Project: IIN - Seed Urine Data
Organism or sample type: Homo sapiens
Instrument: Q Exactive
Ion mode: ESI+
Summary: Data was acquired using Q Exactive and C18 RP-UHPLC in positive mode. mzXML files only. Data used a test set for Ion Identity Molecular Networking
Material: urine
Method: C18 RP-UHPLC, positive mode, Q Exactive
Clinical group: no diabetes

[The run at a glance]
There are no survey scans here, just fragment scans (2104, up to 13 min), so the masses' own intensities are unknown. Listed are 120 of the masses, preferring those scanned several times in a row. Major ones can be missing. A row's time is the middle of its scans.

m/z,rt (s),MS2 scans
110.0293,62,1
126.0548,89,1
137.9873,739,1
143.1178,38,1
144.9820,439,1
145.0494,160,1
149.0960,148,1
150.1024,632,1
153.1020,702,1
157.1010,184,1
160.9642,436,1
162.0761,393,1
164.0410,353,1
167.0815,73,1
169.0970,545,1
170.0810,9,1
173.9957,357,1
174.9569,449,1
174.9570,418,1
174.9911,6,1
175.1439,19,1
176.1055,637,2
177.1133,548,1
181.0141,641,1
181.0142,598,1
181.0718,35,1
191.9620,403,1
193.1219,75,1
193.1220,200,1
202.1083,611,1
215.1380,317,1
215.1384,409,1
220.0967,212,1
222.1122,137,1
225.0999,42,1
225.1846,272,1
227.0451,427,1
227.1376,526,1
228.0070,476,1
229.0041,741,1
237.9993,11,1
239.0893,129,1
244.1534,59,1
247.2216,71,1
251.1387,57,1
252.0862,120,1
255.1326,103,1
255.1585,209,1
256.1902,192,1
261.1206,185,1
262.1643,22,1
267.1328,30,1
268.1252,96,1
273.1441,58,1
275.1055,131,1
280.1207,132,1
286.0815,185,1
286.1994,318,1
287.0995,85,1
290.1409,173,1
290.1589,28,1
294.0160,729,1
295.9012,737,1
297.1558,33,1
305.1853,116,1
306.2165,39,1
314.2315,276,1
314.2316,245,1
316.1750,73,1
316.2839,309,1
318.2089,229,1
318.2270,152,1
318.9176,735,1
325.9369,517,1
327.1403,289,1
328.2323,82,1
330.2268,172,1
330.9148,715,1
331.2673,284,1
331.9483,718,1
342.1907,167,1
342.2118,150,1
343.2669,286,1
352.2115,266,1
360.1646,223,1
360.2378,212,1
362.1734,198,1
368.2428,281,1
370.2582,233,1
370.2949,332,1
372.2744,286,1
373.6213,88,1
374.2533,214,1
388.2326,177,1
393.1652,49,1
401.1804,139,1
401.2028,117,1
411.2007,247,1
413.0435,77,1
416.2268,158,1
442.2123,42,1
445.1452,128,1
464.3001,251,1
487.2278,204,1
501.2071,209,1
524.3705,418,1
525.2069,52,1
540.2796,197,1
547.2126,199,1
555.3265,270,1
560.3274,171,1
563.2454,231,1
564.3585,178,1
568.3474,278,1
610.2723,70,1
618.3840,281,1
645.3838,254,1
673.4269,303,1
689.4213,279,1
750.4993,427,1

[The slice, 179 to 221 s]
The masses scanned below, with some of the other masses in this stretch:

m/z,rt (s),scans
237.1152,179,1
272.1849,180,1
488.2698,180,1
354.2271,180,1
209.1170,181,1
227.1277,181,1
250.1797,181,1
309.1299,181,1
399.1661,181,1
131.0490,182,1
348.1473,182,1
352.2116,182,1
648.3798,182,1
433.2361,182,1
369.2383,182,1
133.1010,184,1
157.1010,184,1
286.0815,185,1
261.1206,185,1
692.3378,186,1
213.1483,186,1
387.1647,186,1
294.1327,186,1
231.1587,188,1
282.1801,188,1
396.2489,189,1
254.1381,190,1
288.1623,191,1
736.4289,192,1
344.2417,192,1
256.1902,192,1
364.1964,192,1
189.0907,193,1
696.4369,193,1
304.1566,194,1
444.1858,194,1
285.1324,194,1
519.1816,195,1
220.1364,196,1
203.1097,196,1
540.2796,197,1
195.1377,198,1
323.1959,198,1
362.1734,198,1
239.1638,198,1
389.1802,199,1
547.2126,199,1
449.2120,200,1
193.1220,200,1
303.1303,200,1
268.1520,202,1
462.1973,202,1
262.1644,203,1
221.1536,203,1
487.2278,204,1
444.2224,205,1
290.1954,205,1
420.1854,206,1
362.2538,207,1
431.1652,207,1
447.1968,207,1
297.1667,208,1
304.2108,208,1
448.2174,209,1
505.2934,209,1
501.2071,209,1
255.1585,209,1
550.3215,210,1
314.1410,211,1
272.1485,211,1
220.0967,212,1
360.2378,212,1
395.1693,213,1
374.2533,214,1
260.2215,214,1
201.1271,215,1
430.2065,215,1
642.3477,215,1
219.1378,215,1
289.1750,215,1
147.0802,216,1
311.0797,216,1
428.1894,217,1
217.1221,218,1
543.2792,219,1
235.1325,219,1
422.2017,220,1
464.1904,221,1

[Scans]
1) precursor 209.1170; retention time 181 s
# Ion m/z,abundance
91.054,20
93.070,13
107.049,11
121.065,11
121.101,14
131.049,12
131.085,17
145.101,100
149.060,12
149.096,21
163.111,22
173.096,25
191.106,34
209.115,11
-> Composition C12H17O3+; not identified further. Confidence 1.00.
Annotated peaks:
  m/z 91.054 C7H7+
  m/z 93.070 C7H9+
  m/z 107.049 C7H7O+
  m/z 121.065 C8H9O+ (loss of C4H8O2)
  m/z 121.101 C9H13+ (loss of C3H4O3)
  m/z 131.049 C9H7O+
  m/z 131.085 C10H11+ (loss of C2H6O3)
  m/z 145.101 C11H13+ (loss of CH2O2 + H2O)
  m/z 149.060 C9H9O2+ (loss of C3H8O)
  m/z 149.096 C10H13O+ (loss of C2H4O2)
  m/z 163.111 C11H15O+ (loss of CH2O2)
  m/z 173.096 C12H13O+ (loss of 2 H2O)
  m/z 191.106 C12H15O2+ (loss of H2O)
  m/z 209.115 precursor

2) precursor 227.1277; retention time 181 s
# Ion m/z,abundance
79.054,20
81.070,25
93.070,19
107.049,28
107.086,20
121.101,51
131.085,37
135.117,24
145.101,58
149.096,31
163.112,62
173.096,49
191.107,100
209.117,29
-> Composition C12H19O4+; not identified further. May be an in-source fragment. Confidence 1.00.
Annotated peaks:
  m/z 79.054 C6H7+
  m/z 81.070 C6H9+
  m/z 93.070 C7H9+
  m/z 107.049 C7H7O+
  m/z 107.086 C8H11+
  m/z 121.101 C9H13+
  m/z 131.085 C10H11+
  m/z 135.117 C10H15+ (loss of C2H4O4)
  m/z 145.101 C11H13+
  m/z 149.096 C10H13O+ (loss of C2H6O3)
  m/z 163.112 C11H15O+ (loss of CH2O2 + H2O)
  m/z 173.096 C12H13O+ (loss of 3 H2O)
  m/z 191.107 C12H15O2+ (loss of 2 H2O)
  m/z 209.117 C12H17O3+ (loss of H2O)

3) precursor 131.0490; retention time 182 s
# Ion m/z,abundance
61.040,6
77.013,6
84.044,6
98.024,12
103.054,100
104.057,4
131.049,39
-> Composition C9H7O+; not identified further. Confidence 0.94.
Annotated peaks:
  m/z 103.054 C8H7+ (loss of CO)
  m/z 131.049 precursor
Structure candidates, most likely first:
  Indenone, O=C1C=Cc2ccccc21 as [M+H]+ 0.05
  Cinnamic acid, O=C(O)C=Cc1ccccc1 as [M+H-H2O]+ 0.05
  not listed 0.90

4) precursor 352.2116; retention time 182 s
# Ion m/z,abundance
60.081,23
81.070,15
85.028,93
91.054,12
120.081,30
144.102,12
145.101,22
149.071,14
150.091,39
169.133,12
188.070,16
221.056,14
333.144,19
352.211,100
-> Composition C19H30NO5+; not identified further. Confidence 0.99. Likely class: Fatty Acyls.
Annotated peaks:
  m/z 60.081 C3H10N+
  m/z 81.070 C6H9+
  m/z 85.028 C4H5O2+
  m/z 91.054 C7H7+
  m/z 120.081 C8H10N+
  m/z 144.102 C7H14NO2+
  m/z 145.101 C11H13+
  m/z 150.091 C9H12NO+
  m/z 188.070 C11H10NO2+
  m/z 352.211 precursor
Structure candidates for C19H29NO5 [M+H]+, most likely first:
  CCC=CCC1C(=O)C=CC1CC(=O)OC(CC(=O)[O-])C[N+](C)(C)C (in silico) 0.06
  not listed 0.94

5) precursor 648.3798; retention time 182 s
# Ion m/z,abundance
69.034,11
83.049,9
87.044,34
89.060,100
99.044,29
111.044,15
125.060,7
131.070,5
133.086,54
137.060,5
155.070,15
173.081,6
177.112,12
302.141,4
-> Likely formula C28H54O15 ([M+NH4]+, ion C28H58NO15+). Confidence 0.96.
Annotated peaks:
  m/z 69.034 C4H5O+
  m/z 83.049 C5H7O+
  m/z 87.044 C4H7O2+
  m/z 89.060 C4H9O2+
  m/z 99.044 C5H7O2+
  m/z 111.044 C6H7O2+
  m/z 125.060 C7H9O2+
  m/z 131.070 C6H11O3+
  m/z 133.086 C6H13O3+
  m/z 137.060 C8H9O2+
  m/z 155.070 C8H11O3+
  m/z 173.081 C8H13O4+
  m/z 177.112 C8H17O4+
Structure candidates for C28H54O15 [M+NH4]+, most likely first:
  OCCOCCOCCOCCOCCOCCOC1COC2C(OCCOCCOCCOCCOCCO)COC12 (in silico) 0.14
  not listed 0.86

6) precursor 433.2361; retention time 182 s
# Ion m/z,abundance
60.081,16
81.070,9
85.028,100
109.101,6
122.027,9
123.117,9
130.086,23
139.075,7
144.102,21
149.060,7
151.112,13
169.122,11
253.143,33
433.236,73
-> Likely formula C20H36N2O6S ([M+H]+, ion C20H37N2O6S+). Confidence 0.93.
Annotated peaks:
  m/z 60.081 C3H10N+
  m/z 81.070 C6H9+
  m/z 85.028 C4H5O2+
  m/z 109.101 C8H13+
  m/z 122.027 C3H8NO2S+
  m/z 123.117 C9H15+
  m/z 130.086 C6H12NO2+
  m/z 139.075 C8H11O2+
  m/z 144.102 C7H14NO2+
  m/z 149.060 C9H9O2+
  m/z 151.112 C10H15O+
  m/z 169.122 C10H17O2+
  m/z 253.143 C14H21O4+
  m/z 433.236 precursor
Structure candidates for C20H36N2O6S [M+H]+, most likely first:
  CCCCCC=CC(CC(=O)OC(CC(=O)[O-])C[N+](C)(C)C)SCC(N)C(=O)O (in silico) 0.14
  CCCCCC=CC(CC(=O)OC(CCC(=O)[O-])[N+](C)(C)C)SCC(N)C(=O)O (in silico) 0.03
  not listed 0.83

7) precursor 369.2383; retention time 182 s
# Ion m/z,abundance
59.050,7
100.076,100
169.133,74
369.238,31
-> Ion formula probably C19H33N2O5+. Confidence 0.90.
Annotated peaks:
  m/z 59.050 C3H7O+
  m/z 100.076 C5H10NO+
  m/z 169.133 C9H17N2O+
  m/z 369.238 precursor

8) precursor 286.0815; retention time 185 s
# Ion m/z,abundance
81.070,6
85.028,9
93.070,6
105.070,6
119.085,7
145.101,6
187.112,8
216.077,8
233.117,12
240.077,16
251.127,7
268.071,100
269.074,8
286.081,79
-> Likely formula C14H11N3O4 ([M+H]+, ion C14H12N3O4+). Confidence 0.76.
Annotated peaks:
  m/z 85.028 C4H5O2+
  m/z 105.070 C8H9+
  m/z 216.077 C11H10N3O2+ (loss of C3H2O2)
  m/z 240.077 C13H10N3O2+ (loss of CH2O2)
  m/z 268.071 C14H10N3O3+ (loss of H2O)
  m/z 286.081 precursor

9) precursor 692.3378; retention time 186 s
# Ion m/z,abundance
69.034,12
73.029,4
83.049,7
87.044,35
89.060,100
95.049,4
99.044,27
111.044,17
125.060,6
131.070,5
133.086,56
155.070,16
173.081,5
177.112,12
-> Fragments with one fitting formula: 155.070 C8H11O3+, 133.086 C6H13O3+, 131.070 C6H11O3+, 125.060 C7H9O2+, 111.044 C6H7O2+, 99.044 C5H7O2+, 89.060 C4H9O2+, 87.044 C4H7O2+, 83.049 C5H7O+, 69.034 C4H5O+. Commonly read as 133.086 (polyethylene glycol unit), 89.060 (polyethylene glycol unit), though other structures fit.

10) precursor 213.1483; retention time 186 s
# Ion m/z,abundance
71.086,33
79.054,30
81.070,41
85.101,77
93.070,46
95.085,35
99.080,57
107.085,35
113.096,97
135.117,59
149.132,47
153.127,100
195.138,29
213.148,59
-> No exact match. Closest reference: FA 18:1;O2 ([M+H-H2O]+ 297.2424), shifted by -84.0939 (-C6H12). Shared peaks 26, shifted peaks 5. That gives C12H21O3+. The formula is firmer than the structure.
Annotated peaks:
  m/z 71.086 C5H11+
  m/z 79.054 C6H7+
  m/z 81.070 C6H9+
  m/z 85.101 C6H13+
  m/z 93.070 C7H9+
  m/z 95.085 C7H11+
  m/z 99.080 C6H11O+
  m/z 107.085 C8H11+
  m/z 113.096 C7H13O+
  m/z 135.117 C10H15+ (loss of C2H6O3)
  m/z 149.132 C11H17+ (loss of CH2O2 + H2O)
  m/z 153.127 C10H17O+ (loss of C2H4O2)
  m/z 195.138 C12H19O2+ (loss of H2O)
  m/z 213.148 precursor

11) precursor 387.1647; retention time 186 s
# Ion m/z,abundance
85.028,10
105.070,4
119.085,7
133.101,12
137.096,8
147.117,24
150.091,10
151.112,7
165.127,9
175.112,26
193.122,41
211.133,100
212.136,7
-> Ion formula probably C18H27O9+. Another ion of the same compound would help confirm this. Confidence 0.82.
Annotated peaks:
  m/z 85.028 C4H5O2+
  m/z 105.070 C8H9+
  m/z 119.085 C9H11+
  m/z 133.101 C10H13+
  m/z 137.096 C9H13O+
  m/z 147.117 C11H15+
  m/z 151.112 C10H15O+
  m/z 165.127 C11H17O+
  m/z 175.112 C12H15O+
  m/z 193.122 C12H17O2+
  m/z 211.133 C12H19O3+

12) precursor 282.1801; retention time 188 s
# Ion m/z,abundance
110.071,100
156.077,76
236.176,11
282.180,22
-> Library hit: n1c[nH]cc1CC(NC(=O)CCCCCCC)C(=O)O; C14H23N3O3; [M+H]+. Ambiguous: His-C8:0 (CCCCCCCC(=O)NC(Cc1ncc[nH]1)C(=O)O) fits too.
Annotated peaks:
  m/z 110.071 C5H8N3+
  m/z 156.077 C6H10N3O2+
  m/z 236.176 C13H22N3O+ (loss of CH2O2)
  m/z 282.180 precursor

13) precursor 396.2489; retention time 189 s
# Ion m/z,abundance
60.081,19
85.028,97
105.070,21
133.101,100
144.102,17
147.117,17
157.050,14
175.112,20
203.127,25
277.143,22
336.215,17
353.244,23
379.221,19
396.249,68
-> C20H34N3O5+ fits the precursor's mass; [M+H]+ of C20H33N3O5. Structure not assigned.
Annotated peaks:
  m/z 60.081 C3H10N+
  m/z 85.028 C4H5O2+
  m/z 105.070 C8H9+
  m/z 133.101 C10H13+
  m/z 144.102 C7H14NO2+
  m/z 147.117 C11H15+
  m/z 157.050 C7H9O4+
  m/z 175.112 C12H15O+
  m/z 203.127 C10H19O4+
  m/z 277.143 C16H21O4+
  m/z 336.215 C19H30NO4+ (loss of CH4N2O)
  m/z 353.244 C19H33N2O4+ (loss of HNCO)
  m/z 379.221 C20H31N2O5+ (loss of NH3)
  m/z 396.249 precursor

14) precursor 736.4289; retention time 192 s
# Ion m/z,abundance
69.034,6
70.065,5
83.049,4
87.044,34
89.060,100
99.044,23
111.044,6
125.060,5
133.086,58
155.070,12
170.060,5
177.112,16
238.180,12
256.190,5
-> Likely formula C32H62O17 ([M+NH4]+, ion C32H66NO17+). Confidence 0.85.
Annotated peaks:
  m/z 69.034 C4H5O+
  m/z 83.049 C5H7O+
  m/z 87.044 C4H7O2+
  m/z 89.060 C4H9O2+
  m/z 99.044 C5H7O2+
  m/z 111.044 C6H7O2+
  m/z 125.060 C7H9O2+
  m/z 133.086 C6H13O3+
  m/z 155.070 C8H11O3+
  m/z 170.060 C11H8NO+
  m/z 177.112 C8H17O4+
  m/z 238.180 C14H24NO2+
  m/z 256.190 C14H26NO3+
Structure candidates for C32H62O17 [M+NH4]+, most likely first:
  OCCOCCOCCOCCOCCOCCOCCOC1COC2C(OCCOCCOCCOCCOCCOCCO)COC12 (in silico) 0.12
  not listed 0.88

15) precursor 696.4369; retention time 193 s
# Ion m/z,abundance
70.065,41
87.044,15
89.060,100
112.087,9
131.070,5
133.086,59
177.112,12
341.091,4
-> Composition C30H66NO16+; not identified further. Confidence 0.99. Likely class: Organooxygen compounds.
Annotated peaks:
  m/z 87.044 C4H7O2+
  m/z 89.060 C4H9O2+
  m/z 131.070 C6H11O3+
  m/z 133.086 C6H13O3+
  m/z 177.112 C8H17O4+

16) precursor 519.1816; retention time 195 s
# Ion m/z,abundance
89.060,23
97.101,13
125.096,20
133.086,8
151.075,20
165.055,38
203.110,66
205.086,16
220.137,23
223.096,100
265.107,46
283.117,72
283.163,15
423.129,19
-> Fragments with one fitting formula: 133.086 C6H13O3+, 125.096 C8H13O+, 97.101 C7H13+, 89.060 C4H9O2+. Commonly read as 89.060 (polyethylene glycol unit), though other structures fit.

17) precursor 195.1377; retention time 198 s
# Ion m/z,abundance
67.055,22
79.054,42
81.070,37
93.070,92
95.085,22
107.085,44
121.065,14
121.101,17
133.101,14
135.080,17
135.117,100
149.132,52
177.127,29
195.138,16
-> Composition C12H19O2+; not identified further. Confidence 1.00.
Annotated peaks:
  m/z 67.055 C5H7+
  m/z 79.054 C6H7+
  m/z 81.070 C6H9+
  m/z 93.070 C7H9+
  m/z 95.085 C7H11+
  m/z 107.085 C8H11+ (loss of C4H8O2)
  m/z 121.065 C8H9O+ (loss of C4H10O)
  m/z 121.101 C9H13+ (loss of C3H6O2)
  m/z 133.101 C10H13+ (loss of C2H6O2)
  m/z 135.080 C9H11O+ (loss of C3H8O)
  m/z 135.117 C10H15+ (loss of C2H4O2)
  m/z 149.132 C11H17+ (loss of CH2O2)
  m/z 177.127 C12H17O+ (loss of H2O)
  m/z 195.138 precursor

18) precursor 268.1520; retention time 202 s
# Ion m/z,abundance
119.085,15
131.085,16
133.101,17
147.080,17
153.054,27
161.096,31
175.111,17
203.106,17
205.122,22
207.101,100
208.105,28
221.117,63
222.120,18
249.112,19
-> No confident match or formula.

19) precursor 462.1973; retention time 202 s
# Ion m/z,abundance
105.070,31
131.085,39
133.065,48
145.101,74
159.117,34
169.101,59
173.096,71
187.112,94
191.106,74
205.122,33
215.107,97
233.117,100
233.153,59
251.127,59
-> Ion formula probably C20H32NO11+. Confidence 0.59.
Annotated peaks:
  m/z 105.070 C8H9+
  m/z 131.085 C10H11+
  m/z 133.065 C9H9O+
  m/z 145.101 C11H13+
  m/z 159.117 C12H15+
  m/z 169.101 C13H13+
  m/z 173.096 C12H13O+
  m/z 187.112 C13H15O+
  m/z 191.106 C12H15O2+
  m/z 205.122 C13H17O2+
  m/z 215.107 C14H15O2+
  m/z 233.117 C14H17O3+
  m/z 233.153 C15H21O2+
  m/z 251.127 C14H19O4+

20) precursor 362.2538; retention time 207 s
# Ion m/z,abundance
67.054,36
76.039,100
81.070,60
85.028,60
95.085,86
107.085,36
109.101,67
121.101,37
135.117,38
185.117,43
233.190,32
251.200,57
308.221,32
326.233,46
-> Lipid: CAR 11:0;O2 (C18H35NO6, [M+H]+).
Annotated peaks:
  m/z 67.054 C5H7+
  m/z 76.039 C2H6NO2+
  m/z 81.070 C6H9+
  m/z 85.028 C4H5O2+
  m/z 95.085 C7H11+
  m/z 107.085 C8H11+
  m/z 109.101 C8H13+
  m/z 121.101 C9H13+
  m/z 135.117 C10H15+
  m/z 185.117 C10H17O3+
  m/z 233.190 C16H25O+
  m/z 251.200 C16H27O2+
  m/z 308.221 C18H30NO3+ (loss of 3 H2O)
  m/z 326.233 C18H32NO4+ (loss of 2 H2O)

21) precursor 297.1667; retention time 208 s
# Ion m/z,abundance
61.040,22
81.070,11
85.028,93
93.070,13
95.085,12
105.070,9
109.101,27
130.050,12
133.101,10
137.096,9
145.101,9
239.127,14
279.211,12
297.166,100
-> Likely formula C14H26O5 ([M+Na]+, ion C14H26NaO5+). Another ion of the same compound would help confirm this. Confidence 0.92.
Annotated peaks:
  m/z 81.070 C6H9+
  m/z 85.028 C4H5O2+
  m/z 93.070 C7H9+
  m/z 95.085 C7H11+
  m/z 105.070 C8H9+
  m/z 109.101 C8H13+
  m/z 133.101 C10H13+
  m/z 137.096 C9H13O+
  m/z 145.101 C11H13+
  m/z 297.166 precursor

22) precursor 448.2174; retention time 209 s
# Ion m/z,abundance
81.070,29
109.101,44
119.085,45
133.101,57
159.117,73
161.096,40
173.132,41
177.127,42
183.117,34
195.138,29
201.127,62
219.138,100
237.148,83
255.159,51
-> Level 4: C20H30O10 | [M+NH4]+.
Annotated peaks:
  m/z 81.070 C6H9+
  m/z 109.101 C8H13+
  m/z 119.085 C9H11+
  m/z 133.101 C10H13+
  m/z 159.117 C12H15+
  m/z 161.096 C11H13O+
  m/z 173.132 C13H17+
  m/z 177.127 C12H17O+
  m/z 183.117 C14H15+
  m/z 195.138 C12H19O2+
  m/z 201.127 C14H17O+
  m/z 219.138 C14H19O2+
  m/z 237.148 C14H21O3+
  m/z 255.159 C14H23O4+

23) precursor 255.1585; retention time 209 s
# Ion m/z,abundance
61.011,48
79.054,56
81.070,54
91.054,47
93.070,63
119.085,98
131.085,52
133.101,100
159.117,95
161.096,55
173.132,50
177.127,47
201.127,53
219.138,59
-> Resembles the [M+H]+ spectrum of ilicic acid (C=C(C(=O)O)C1CCC2(C)CCCC(C)(O)C2C1, m/z 253.1798); the precursor differs by +O -CH2. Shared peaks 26, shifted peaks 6. Likely C14H22O4, observed as [M+H]+. The formula is firmer than the structure.
Annotated peaks:
  m/z 79.054 C6H7+
  m/z 81.070 C6H9+
  m/z 91.054 C7H7+
  m/z 93.070 C7H9+
  m/z 119.085 C9H11+
  m/z 131.085 C10H11+
  m/z 133.101 C10H13+
  m/z 159.117 C12H15+
  m/z 161.096 C11H13O+
  m/z 173.132 C13H17+
  m/z 177.127 C12H17O+ (loss of C2H6O3)
  m/z 201.127 C14H17O+ (loss of 3 H2O)
  m/z 219.138 C14H19O2+ (loss of 2 H2O)

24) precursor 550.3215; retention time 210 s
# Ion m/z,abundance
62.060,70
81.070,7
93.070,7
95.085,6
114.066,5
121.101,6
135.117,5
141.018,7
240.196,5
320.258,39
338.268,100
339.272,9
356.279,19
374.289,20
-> Composition C26H48NO11+; not identified further. Confidence 0.99.
Annotated peaks:
  m/z 62.060 C2H8NO+
  m/z 81.070 C6H9+
  m/z 93.070 C7H9+
  m/z 95.085 C7H11+
  m/z 121.101 C9H13+
  m/z 135.117 C10H15+
  m/z 141.018 C6H5O4+
  m/z 240.196 C14H26NO2+
  m/z 320.258 C20H34NO2+
  m/z 338.268 C20H36NO3+
  m/z 356.279 C20H38NO4+
  m/z 374.289 C20H40NO5+

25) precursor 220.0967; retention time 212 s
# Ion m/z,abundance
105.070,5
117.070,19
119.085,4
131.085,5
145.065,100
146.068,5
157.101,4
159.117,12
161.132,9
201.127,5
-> Composition C12H14NO3+; not identified further. Confidence 0.94.
Annotated peaks:
  m/z 105.070 C8H9+
  m/z 117.070 C9H9+
  m/z 119.085 C9H11+
  m/z 131.085 C10H11+ (loss of C2H3NO3)
  m/z 145.065 C10H9O+ (loss of C2H5NO2)

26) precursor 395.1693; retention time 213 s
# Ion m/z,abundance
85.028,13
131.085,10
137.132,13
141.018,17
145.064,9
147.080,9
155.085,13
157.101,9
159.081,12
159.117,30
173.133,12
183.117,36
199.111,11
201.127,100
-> Likely formula C20H26O8 ([M+H]+, ion C20H27O8+). Confidence 0.84.
Annotated peaks:
  m/z 85.028 C4H5O2+
  m/z 131.085 C10H11+
  m/z 137.132 C10H17+
  m/z 141.018 C6H5O4+
  m/z 145.064 C10H9O+
  m/z 147.080 C10H11O+
  m/z 155.085 C12H11+
  m/z 157.101 C12H13+
  m/z 159.081 C11H11O+
  m/z 159.117 C12H15+
  m/z 173.133 C13H17+
  m/z 183.117 C14H15+
  m/z 199.111 C14H15O+
  m/z 201.127 C14H17O+

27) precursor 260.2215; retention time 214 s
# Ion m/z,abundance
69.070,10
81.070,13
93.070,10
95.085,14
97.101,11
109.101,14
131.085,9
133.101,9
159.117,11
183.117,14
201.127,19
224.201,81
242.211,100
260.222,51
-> Likely formula C14H29NO3 ([M+H]+, ion C14H30NO3+). Confidence 0.95. Likely class: Fatty Acyls.
Annotated peaks:
  m/z 69.070 C5H9+
  m/z 81.070 C6H9+
  m/z 93.070 C7H9+
  m/z 95.085 C7H11+
  m/z 97.101 C7H13+
  m/z 109.101 C8H13+
  m/z 131.085 C10H11+
  m/z 133.101 C10H13+
  m/z 224.201 C14H26NO+ (loss of 2 H2O)
  m/z 242.211 C14H28NO2+ (loss of H2O)
  m/z 260.222 precursor

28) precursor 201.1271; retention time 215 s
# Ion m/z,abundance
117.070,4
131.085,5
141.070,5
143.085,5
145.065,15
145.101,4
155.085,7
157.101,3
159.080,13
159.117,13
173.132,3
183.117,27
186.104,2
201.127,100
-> Composition C14H17O+; not identified further. Confidence 0.99.
Annotated peaks:
  m/z 117.070 C9H9+ (loss of C5H8O)
  m/z 131.085 C10H11+ (loss of C4H6O)
  m/z 141.070 C11H9+ (loss of C3H8O)
  m/z 143.085 C11H11+ (loss of C3H6O)
  m/z 145.065 C10H9O+ (loss of C4H8)
  m/z 145.101 C11H13+ (loss of C3H4O)
  m/z 155.085 C12H11+ (loss of C2H6O)
  m/z 157.101 C12H13+ (loss of C2H4O)
  m/z 159.080 C11H11O+ (loss of C3H6)
  m/z 159.117 C12H15+ (loss of C2H2O)
  m/z 173.132 C13H17+ (loss of CO)
  m/z 183.117 C14H15+ (loss of H2O)
  m/z 201.127 precursor

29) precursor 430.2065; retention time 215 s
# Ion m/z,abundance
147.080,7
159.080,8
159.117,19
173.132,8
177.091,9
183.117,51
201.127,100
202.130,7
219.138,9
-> Ion formula probably C20H32NO9+. Confidence 0.82.
Annotated peaks:
  m/z 147.080 C10H11O+
  m/z 159.080 C11H11O+
  m/z 159.117 C12H15+
  m/z 173.132 C13H17+
  m/z 177.091 C11H13O2+
  m/z 183.117 C14H15+
  m/z 201.127 C14H17O+
  m/z 219.138 C14H19O2+

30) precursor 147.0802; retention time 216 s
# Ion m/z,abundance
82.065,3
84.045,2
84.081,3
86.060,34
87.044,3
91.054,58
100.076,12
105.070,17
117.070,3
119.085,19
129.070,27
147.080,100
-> Composition C10H11O+; not identified further. Confidence 1.00.
Annotated peaks:
  m/z 91.054 C7H7+ (loss of C3H4O)
  m/z 105.070 C8H9+ (loss of C2H2O)
  m/z 117.070 C9H9+ (loss of CH2O)
  m/z 119.085 C9H11+ (loss of CO)
  m/z 129.070 C10H9+ (loss of H2O)
  m/z 147.080 precursor
Structure candidates, most likely first:
  4-phenylbutyric acid, O=C(O)CCCc1ccccc1 as [M+H-H2O]+ 0.27
  1-Tetralone, O=C1CCCc2ccccc21 as [M+H]+ 0.13
  not listed 0.60

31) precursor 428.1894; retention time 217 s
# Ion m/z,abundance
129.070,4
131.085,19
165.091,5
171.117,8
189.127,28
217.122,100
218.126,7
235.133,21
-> Fragments with one fitting formula: 171.117 C13H15+, 131.085 C10H11+.

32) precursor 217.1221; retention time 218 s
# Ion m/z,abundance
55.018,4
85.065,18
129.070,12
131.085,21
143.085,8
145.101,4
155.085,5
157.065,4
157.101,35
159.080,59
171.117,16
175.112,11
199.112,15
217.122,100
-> Composition C14H17O2+; not identified further. Confidence 1.00.
Annotated peaks:
  m/z 55.018 C3H3O+
  m/z 85.065 C5H9O+
  m/z 129.070 C10H9+ (loss of C4H8O2)
  m/z 131.085 C10H11+ (loss of C4H6O2)
  m/z 143.085 C11H11+ (loss of C3H6O2)
  m/z 145.101 C11H13+ (loss of C3H4O2)
  m/z 155.085 C12H11+ (loss of C2H6O2)
  m/z 157.065 C11H9O+ (loss of C3H8O)
  m/z 157.101 C12H13+ (loss of C2H4O2)
  m/z 159.080 C11H11O+ (loss of C3H6O)
  m/z 171.117 C13H15+ (loss of CH2O2)
  m/z 175.112 C12H15O+ (loss of C2H2O)
  m/z 199.112 C14H15O+ (loss of H2O)
  m/z 217.122 precursor

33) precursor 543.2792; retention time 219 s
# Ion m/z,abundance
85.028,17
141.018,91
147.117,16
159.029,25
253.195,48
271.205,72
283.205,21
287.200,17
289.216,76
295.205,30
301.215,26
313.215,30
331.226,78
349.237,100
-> Likely formula C27H42O11 ([M+H]+, ion C27H43O11+). Confidence 0.91. Likely class: Steroids and steroid derivatives.
Annotated peaks:
  m/z 85.028 C4H5O2+
  m/z 141.018 C6H5O4+
  m/z 147.117 C11H15+
  m/z 159.029 C6H7O5+
  m/z 253.195 C19H25+
  m/z 271.205 C19H27O+
  m/z 283.205 C20H27O+
  m/z 287.200 C19H27O2+
  m/z 289.216 C19H29O2+
  m/z 295.205 C21H27O+
  m/z 301.215 C20H29O2+
  m/z 313.215 C21H29O2+
  m/z 331.226 C21H31O3+
  m/z 349.237 C21H33O4+
Structure candidates for C27H42O11 [M+H]+, most likely first:
  CC12CCC(OC3OC(C(=O)O)C(O)C(O)C3O)CC1CCC1C2C(=O)CC2(C)C1CCC2(O)C(O)CO 0.16
  Cortolone-3-glucuronide, CC12CC(OC3OC(C(=O)O)C(O)C(O)C3O)CCC1CCC1C2C(=O)CC2(C)C1CCC2(O)C(O)CO 0.07
  CC12CCC(O)CC1CCC1C2C(O)CC2(C)C1CCC2(O)C(=O)COC1OC(C(=O)O)C(O)C(O)C1O 0.04
  not listed 0.73

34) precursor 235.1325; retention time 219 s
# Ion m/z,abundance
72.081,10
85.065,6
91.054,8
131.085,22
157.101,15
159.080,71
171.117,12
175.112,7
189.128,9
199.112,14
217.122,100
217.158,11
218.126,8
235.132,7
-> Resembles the [M+H]+ spectrum of parthenolide (C=C1C(=O)OC2C1CCC(C)=CCCC1(C)OC21, m/z 249.1485); the precursor differs by -CH2. (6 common, 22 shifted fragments) Ion C14H19O3+, neutral C14H18O3. The scaffold is a hypothesis.
Annotated peaks:
  m/z 91.054 C7H7+
  m/z 131.085 C10H11+
  m/z 157.101 C12H13+ (loss of C2H6O3)
  m/z 159.080 C11H11O+ (loss of C3H8O2)
  m/z 171.117 C13H15+ (loss of CH2O2 + H2O)
  m/z 175.112 C12H15O+ (loss of C2H4O2)
  m/z 189.128 C13H17O+ (loss of CH2O2)
  m/z 199.112 C14H15O+ (loss of 2 H2O)
  m/z 217.122 C14H17O2+ (loss of H2O)
  m/z 235.132 precursor

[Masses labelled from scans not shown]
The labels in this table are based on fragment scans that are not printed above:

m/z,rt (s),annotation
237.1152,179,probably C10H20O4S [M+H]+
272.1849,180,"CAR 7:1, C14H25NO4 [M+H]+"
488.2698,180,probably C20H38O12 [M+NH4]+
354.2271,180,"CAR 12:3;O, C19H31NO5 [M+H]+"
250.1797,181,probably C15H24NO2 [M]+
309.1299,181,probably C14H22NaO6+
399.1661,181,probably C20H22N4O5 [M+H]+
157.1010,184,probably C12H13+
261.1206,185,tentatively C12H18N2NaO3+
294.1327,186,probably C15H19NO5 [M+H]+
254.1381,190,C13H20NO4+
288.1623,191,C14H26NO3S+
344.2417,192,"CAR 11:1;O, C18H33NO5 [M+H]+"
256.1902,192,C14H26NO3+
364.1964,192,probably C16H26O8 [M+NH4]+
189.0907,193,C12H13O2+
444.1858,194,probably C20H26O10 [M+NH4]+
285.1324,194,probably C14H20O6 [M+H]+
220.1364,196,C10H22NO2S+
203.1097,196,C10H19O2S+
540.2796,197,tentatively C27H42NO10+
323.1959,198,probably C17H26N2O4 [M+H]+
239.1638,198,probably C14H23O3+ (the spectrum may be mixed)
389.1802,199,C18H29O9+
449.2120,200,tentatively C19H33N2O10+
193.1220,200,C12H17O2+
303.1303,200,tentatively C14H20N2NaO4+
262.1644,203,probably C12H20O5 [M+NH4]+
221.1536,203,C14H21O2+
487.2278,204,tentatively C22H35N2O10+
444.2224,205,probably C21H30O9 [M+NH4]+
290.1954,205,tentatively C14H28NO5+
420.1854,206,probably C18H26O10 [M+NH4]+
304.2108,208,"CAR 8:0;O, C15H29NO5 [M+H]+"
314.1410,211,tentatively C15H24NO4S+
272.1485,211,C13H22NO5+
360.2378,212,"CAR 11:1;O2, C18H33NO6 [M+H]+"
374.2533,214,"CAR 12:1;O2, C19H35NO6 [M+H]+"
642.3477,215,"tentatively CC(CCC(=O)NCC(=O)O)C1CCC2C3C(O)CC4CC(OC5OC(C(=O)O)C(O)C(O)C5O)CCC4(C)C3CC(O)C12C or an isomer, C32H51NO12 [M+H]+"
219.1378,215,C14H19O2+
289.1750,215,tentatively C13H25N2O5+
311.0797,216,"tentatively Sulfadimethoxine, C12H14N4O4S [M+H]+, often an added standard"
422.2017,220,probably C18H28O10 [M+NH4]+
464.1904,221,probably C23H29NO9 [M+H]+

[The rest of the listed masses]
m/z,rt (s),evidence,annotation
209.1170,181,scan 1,C12H17O3+
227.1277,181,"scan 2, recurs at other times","C12H19O4+ (perhaps background, or a peak's tail)"
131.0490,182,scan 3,C9H7O+
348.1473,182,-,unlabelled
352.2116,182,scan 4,C19H30NO5+
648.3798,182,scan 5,probably C28H54O15 [M+NH4]+
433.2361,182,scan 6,probably C20H36N2O6S [M+H]+
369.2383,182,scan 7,tentatively C19H33N2O5+
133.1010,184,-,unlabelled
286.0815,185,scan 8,probably C14H11N3O4 [M+H]+
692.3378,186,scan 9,unlabelled
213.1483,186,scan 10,C12H21O3+
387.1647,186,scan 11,tentatively C18H27O9+
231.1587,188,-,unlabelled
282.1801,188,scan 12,"putatively CCCCCCCC(=O)NC(Cc1c[nH]cn1)C(=O)O or an isomer, C14H23N3O3 [M+H]+"
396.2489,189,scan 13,probably C20H33N3O5 [M+H]+
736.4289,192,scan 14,probably C32H62O17 [M+NH4]+
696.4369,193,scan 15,C30H66NO16+
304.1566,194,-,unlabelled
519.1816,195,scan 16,unlabelled
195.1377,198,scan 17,C12H19O2+
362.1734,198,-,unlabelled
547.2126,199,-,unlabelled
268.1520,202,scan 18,unlabelled
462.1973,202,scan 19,tentatively C20H32NO11+
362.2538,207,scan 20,"CAR 11:0;O2, C18H35NO6 [M+H]+"
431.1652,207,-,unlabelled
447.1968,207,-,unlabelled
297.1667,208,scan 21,probably C14H26O5 [M+Na]+
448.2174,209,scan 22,probably C20H30O10 [M+NH4]+
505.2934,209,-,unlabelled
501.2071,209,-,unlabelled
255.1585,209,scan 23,probably C14H22O4 [M+H]+
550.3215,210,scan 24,C26H48NO11+
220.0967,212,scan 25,C12H14NO3+
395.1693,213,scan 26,probably C20H26O8 [M+H]+
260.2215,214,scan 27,probably C14H29NO3 [M+H]+
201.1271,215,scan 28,C14H17O+
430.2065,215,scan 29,tentatively C20H32NO9+
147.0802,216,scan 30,C10H11O+
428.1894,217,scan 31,unlabelled
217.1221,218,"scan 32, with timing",probably [M+H-H2O]+ of the molecule that gives 235.1325 (C14H18O3)
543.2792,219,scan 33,probably C27H42O11 [M+H]+
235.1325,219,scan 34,probably C14H18O3 [M+H]+

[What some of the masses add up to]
- At 219 s, 2 masses probably come from one molecule, C14H18O3: 235.1325 [M+H]+ and 217.1221 [M+H-H2O]+.